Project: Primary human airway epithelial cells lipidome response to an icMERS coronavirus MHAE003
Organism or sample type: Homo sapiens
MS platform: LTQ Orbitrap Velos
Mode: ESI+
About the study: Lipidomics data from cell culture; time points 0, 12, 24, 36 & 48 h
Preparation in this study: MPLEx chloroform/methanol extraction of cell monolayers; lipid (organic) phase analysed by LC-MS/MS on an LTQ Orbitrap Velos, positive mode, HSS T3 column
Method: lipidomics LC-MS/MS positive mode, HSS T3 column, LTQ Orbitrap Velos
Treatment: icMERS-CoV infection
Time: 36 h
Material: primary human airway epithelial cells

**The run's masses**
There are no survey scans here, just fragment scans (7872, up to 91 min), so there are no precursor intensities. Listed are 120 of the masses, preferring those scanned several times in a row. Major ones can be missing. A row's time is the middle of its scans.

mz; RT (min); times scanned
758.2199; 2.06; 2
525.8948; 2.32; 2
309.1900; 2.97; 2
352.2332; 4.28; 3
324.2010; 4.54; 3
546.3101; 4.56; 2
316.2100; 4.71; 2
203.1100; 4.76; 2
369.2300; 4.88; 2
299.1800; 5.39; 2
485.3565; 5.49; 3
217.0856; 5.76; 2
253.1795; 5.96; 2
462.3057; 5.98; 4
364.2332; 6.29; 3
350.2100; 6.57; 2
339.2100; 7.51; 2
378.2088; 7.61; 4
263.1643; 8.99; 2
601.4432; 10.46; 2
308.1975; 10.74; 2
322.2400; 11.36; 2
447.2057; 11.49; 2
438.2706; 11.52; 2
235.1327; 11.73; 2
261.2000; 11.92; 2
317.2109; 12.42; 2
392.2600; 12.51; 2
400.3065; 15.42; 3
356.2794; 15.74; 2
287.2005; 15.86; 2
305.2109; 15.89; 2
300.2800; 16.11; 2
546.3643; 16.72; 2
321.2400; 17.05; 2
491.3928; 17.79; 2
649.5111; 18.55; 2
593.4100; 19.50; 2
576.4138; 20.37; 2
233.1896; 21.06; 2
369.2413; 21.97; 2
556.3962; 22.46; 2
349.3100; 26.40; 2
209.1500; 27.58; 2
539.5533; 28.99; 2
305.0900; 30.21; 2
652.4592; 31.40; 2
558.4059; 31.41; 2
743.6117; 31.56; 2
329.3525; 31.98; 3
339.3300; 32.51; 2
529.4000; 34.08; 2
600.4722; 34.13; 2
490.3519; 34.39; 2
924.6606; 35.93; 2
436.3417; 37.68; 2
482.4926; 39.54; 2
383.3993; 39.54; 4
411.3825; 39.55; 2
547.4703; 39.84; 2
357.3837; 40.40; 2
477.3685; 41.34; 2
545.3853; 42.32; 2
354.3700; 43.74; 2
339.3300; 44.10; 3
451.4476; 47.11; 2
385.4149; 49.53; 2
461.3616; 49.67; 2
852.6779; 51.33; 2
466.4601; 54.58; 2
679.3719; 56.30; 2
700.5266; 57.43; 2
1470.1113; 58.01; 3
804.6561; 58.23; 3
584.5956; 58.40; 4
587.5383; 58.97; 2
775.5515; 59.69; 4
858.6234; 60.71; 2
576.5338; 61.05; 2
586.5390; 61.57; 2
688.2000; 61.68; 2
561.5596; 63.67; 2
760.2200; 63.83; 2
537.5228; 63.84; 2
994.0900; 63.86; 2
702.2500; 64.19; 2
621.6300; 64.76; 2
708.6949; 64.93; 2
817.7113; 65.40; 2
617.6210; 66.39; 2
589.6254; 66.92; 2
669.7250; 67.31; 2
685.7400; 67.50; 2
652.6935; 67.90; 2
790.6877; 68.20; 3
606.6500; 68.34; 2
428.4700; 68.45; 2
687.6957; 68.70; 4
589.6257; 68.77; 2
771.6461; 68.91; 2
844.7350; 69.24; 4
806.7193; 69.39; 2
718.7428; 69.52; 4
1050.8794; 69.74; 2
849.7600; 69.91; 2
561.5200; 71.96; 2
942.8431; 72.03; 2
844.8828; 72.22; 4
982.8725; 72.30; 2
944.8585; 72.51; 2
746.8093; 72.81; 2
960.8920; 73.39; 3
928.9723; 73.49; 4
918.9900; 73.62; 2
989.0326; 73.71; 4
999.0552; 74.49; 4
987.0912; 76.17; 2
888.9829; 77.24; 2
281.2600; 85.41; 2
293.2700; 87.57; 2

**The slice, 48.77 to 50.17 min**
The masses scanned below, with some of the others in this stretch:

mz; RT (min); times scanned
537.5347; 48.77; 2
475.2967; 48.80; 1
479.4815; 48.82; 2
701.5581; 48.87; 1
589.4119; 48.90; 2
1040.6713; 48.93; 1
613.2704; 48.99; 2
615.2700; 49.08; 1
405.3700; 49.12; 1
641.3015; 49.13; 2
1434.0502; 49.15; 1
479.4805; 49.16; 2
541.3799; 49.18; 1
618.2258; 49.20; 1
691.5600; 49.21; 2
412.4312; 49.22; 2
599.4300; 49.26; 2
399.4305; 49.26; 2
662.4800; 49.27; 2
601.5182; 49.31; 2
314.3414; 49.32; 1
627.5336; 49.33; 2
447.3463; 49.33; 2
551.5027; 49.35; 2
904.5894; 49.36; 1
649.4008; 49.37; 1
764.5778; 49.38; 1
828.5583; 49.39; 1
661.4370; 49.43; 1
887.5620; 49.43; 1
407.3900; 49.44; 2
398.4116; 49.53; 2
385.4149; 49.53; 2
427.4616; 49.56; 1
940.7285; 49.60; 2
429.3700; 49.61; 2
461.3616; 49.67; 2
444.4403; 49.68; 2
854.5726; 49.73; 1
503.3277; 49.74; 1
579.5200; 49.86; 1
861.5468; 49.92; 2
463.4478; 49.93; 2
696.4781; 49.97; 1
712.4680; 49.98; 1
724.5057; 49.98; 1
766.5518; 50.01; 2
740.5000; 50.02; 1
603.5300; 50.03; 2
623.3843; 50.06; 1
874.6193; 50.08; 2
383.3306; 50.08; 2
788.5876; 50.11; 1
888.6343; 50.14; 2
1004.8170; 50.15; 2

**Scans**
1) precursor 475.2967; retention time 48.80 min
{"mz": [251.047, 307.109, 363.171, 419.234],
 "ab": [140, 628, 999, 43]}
C28H44O4P+; most likely C28H43O4P as [M+H]+. No structure assigned. Confidence 0.99. Class: Organic phosphoric acids and derivatives.
Possible structures for C28H43O4P [M+H]+ (probability):
- bis(2,4-ditert-butylphenyl) hydrogen phosphate, CC(C)(C)c1ccc(OP(=O)(O)Oc2ccc(C(C)(C)C)cc2C(C)(C)C)c(C(C)(C)C)c1: 35%
- not listed: 65%

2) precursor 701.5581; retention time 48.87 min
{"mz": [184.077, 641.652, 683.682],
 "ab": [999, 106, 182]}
[M+H]+ of SM 34:2;O2, C39H77N2O6P. Confidence 0.93.

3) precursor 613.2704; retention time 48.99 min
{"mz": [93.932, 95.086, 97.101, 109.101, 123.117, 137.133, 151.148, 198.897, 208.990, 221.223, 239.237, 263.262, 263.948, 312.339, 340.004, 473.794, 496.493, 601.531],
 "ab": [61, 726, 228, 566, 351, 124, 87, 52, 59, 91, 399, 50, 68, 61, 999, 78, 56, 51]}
Fragments with one fitting formula: 137.133 C10H17+, 123.117 C9H15+, 109.101 C8H13+, 97.101 C7H13+, 95.086 C7H11+. Tentative formulas, best first: C30H42N2NaO10+, score 0.10. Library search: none.

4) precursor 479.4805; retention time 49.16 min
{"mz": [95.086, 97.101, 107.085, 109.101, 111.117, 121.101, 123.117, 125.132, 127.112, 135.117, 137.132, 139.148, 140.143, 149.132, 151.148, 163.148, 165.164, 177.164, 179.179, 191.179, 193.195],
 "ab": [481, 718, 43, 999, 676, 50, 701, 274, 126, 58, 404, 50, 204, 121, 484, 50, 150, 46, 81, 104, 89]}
A weak lead: FA 32:1, C32H62O2, [M+H]+. A better scan would help confirm this. Confidence 0.61.

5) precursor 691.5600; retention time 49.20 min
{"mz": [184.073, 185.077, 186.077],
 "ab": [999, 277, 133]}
Ion formula probably C38H78N2O6P+. The selected precursor is its M+2 isotope peak. Confidence 0.71.

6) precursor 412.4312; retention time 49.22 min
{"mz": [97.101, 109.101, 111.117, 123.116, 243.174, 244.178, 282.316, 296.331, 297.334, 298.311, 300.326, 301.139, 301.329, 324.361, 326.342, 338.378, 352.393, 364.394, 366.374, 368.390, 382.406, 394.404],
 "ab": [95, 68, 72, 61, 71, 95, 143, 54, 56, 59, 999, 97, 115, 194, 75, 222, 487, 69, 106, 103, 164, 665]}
Fragments with one fitting formula: 123.116 C9H15+, 111.117 C8H15+, 109.101 C8H13+, 97.101 C7H13+. Formula: undetermined. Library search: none.

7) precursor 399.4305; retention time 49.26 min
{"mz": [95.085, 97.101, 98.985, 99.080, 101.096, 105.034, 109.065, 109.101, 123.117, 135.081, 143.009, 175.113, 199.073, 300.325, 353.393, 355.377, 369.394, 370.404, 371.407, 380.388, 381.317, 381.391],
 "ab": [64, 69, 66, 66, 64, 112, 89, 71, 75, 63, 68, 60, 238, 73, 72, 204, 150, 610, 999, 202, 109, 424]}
Fragments with one fitting formula: 135.081 C9H11O+, 123.117 C9H15+, 109.101 C8H13+, 97.101 C7H13+, 95.085 C7H11+. Formula: undetermined. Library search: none.

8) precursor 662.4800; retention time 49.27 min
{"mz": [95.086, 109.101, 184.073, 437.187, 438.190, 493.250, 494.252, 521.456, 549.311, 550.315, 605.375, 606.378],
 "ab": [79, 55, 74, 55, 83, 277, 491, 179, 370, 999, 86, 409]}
Fragments with one fitting formula: 109.101 C8H13+, 95.086 C7H11+. Formula: undetermined. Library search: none.

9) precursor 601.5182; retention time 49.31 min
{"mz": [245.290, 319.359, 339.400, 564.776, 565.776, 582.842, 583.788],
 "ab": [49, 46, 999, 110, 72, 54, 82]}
C39H69O4+; most likely C39H70O5 as [M+H-H2O]+. No structure assigned. A better scan would help confirm this. Confidence 0.79.

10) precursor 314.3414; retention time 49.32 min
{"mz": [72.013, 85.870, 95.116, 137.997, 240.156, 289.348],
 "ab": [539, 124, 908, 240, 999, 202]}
Ion formula probably C20H44NO+. A better scan would help confirm this. Much of the strong signal is not assigned to this ion.

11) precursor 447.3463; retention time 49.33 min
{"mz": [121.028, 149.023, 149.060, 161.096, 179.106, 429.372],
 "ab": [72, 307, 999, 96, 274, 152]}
Ion formula probably C28H47O4+. Confidence 0.84.

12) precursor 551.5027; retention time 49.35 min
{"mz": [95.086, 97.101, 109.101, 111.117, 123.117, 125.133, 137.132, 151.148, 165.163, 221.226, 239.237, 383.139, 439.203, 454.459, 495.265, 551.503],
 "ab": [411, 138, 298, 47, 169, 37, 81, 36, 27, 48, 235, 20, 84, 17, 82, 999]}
The ion is C35H67O4+. Confidence 1.00. Class: Glycerolipids.

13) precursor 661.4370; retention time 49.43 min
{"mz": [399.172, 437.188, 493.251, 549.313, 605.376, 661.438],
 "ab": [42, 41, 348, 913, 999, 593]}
Precursor loses C4H8 to 605.376. Tentative formulas, best first: C42H62O4P+, score 0.21. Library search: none.

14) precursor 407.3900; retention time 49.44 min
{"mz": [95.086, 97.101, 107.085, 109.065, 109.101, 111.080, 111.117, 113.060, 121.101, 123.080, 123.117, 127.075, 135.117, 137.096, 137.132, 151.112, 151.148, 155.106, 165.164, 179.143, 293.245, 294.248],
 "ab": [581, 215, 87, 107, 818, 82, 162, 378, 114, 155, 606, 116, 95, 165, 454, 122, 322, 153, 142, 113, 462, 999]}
C27H51O2+; most likely C27H50O2 as [M+H]+. No structure assigned. A better scan would help confirm this. Confidence 0.78.

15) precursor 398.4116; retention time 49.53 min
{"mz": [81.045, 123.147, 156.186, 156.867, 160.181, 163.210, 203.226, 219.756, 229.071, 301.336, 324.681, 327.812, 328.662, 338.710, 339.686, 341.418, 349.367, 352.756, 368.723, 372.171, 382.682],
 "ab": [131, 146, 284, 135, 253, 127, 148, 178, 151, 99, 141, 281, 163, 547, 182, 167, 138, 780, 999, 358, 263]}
Fragments with one fitting formula: 160.181 C8H22N3+, 81.045 C4H5N2+. Formula: undetermined. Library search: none.

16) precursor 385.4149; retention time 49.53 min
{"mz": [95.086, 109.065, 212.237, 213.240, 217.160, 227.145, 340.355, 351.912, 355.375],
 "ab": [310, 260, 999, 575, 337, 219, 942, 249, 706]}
Fragments with one fitting formula: 109.065 C7H9O+, 95.086 C7H11+. Formula: undetermined. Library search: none.

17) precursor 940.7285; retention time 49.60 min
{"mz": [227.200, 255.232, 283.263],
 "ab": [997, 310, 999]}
Tentatively CCCCCCCCCCCCCCCC(=O)OCCOCCOCCOCCOCCOCCOCCOCCOCCOCCOCCOC(=O)CCCCCCCCCCC or a related isomer (C50H98O14, [M+NH4]+). Confidence 0.63. Class: Glycerolipids.

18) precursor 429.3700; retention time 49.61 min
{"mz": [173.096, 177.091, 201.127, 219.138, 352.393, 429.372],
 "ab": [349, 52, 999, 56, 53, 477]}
Ion formula probably C29H49O2+. Confidence 0.68.

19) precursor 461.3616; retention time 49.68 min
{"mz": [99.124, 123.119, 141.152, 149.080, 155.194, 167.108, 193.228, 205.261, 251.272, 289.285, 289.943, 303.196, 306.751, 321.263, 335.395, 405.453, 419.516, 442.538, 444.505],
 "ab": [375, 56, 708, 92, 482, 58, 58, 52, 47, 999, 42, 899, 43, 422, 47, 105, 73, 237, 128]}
Ion formula probably C29H49O4+. A better scan would help confirm this. Much of the strong signal is not assigned to this ion.

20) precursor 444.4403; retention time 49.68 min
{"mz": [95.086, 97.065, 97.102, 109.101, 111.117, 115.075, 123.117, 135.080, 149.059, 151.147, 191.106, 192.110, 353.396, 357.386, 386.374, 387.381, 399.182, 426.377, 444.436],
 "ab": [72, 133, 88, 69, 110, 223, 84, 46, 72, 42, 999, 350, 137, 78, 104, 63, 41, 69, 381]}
Ion formula probably C27H58NO3+.

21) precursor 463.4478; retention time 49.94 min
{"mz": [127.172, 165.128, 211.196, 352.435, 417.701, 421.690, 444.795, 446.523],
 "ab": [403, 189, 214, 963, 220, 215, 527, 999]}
Ion formula probably C27H55N6+. A better scan would help confirm this.

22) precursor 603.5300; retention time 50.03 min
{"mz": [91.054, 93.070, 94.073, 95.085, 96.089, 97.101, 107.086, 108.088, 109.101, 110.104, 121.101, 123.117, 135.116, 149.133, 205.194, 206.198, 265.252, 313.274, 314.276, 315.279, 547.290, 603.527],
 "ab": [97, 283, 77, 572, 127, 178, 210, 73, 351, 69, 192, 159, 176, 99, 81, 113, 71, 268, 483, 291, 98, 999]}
Fragments with one fitting formula: 121.101 C9H13+, 109.101 C8H13+, 107.086 C8H11+, 95.085 C7H11+, 93.070 C7H9+. Formula: undetermined. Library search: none.

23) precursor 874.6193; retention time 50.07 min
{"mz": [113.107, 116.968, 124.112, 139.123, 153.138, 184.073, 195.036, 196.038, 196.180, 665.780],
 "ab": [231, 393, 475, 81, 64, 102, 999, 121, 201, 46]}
Fragments with one fitting formula: 153.138 C9H17N2+, 139.123 C8H15N2+, 124.112 C8H14N+, 113.107 C6H13N2+. Formula: undetermined. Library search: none.

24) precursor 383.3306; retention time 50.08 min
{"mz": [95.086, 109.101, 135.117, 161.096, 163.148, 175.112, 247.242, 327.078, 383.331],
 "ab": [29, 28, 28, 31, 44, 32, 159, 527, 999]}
Ion formula probably C27H43O+. This spectrum alone may not be enough to confirm it.

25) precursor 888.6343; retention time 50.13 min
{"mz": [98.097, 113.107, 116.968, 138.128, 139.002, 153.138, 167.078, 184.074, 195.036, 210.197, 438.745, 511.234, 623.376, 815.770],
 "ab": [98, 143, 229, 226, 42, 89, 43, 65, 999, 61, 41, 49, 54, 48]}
Fragments with one fitting formula: 153.138 C9H17N2+, 138.128 C9H16N+, 113.107 C6H13N2+, 98.097 C6H12N+. Formula: undetermined. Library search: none.

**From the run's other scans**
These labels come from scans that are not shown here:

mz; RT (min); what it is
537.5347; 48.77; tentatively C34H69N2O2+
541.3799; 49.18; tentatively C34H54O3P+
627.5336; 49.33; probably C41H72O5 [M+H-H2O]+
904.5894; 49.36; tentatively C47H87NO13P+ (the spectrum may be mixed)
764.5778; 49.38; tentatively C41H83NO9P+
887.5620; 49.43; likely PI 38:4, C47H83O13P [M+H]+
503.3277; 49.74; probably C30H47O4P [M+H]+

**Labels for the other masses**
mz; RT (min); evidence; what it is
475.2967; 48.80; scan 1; probably C28H43O4P [M+H]+
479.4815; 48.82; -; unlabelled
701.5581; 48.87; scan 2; SM 34:2;O2, C39H77N2O6P [M+H]+
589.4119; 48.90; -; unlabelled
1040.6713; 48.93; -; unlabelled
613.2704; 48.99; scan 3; unlabelled
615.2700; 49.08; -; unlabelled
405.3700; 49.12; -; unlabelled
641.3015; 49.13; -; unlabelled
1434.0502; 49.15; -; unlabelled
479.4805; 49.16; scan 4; tentatively FA 32:1, C32H62O2 [M+H]+
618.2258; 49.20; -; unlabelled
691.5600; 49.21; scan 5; perhaps an isotope peak of C38H78N2O6P+
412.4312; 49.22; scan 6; unlabelled
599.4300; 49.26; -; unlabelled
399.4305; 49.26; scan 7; unlabelled
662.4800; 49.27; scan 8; unlabelled
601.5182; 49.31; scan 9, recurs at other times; probably C39H70O5 [M+H-H2O]+ (perhaps background, or a peak's tail)
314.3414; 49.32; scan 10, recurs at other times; tentatively C20H44NO+ (the spectrum may be mixed) (perhaps background, or a peak's tail)
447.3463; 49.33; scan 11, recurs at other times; tentatively C28H47O4+ (perhaps background, or a peak's tail)
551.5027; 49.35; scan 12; C35H67O4+
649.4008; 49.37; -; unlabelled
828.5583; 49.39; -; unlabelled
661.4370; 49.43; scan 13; unlabelled
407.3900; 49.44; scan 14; probably C27H50O2 [M+H]+
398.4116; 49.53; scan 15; unlabelled
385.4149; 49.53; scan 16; unlabelled
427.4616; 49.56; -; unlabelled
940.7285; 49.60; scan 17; tentatively CCCCCCCCCCCCCCCC(=O)OCCOCCOCCOCCOCCOCCOCCOCCOCCOCCOCCOC(=O)CCCCCCCCCCC or an isomer, C50H98O14 [M+NH4]+, usually a lab contaminant
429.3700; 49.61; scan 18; tentatively C29H49O2+
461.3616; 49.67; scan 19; tentatively C29H49O4+ (the spectrum may be mixed)
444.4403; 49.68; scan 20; tentatively C27H58NO3+
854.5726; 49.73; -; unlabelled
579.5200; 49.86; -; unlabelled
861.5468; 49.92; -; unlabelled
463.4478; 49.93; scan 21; tentatively C27H55N6+
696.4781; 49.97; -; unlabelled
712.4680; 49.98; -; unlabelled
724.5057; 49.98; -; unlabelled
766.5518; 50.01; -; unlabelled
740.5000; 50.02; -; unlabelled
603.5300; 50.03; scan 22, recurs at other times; unlabelled (perhaps background, or a peak's tail)
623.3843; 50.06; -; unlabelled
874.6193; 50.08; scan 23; unlabelled
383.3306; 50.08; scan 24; tentatively C27H43O+
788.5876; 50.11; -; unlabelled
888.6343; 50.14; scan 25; unlabelled
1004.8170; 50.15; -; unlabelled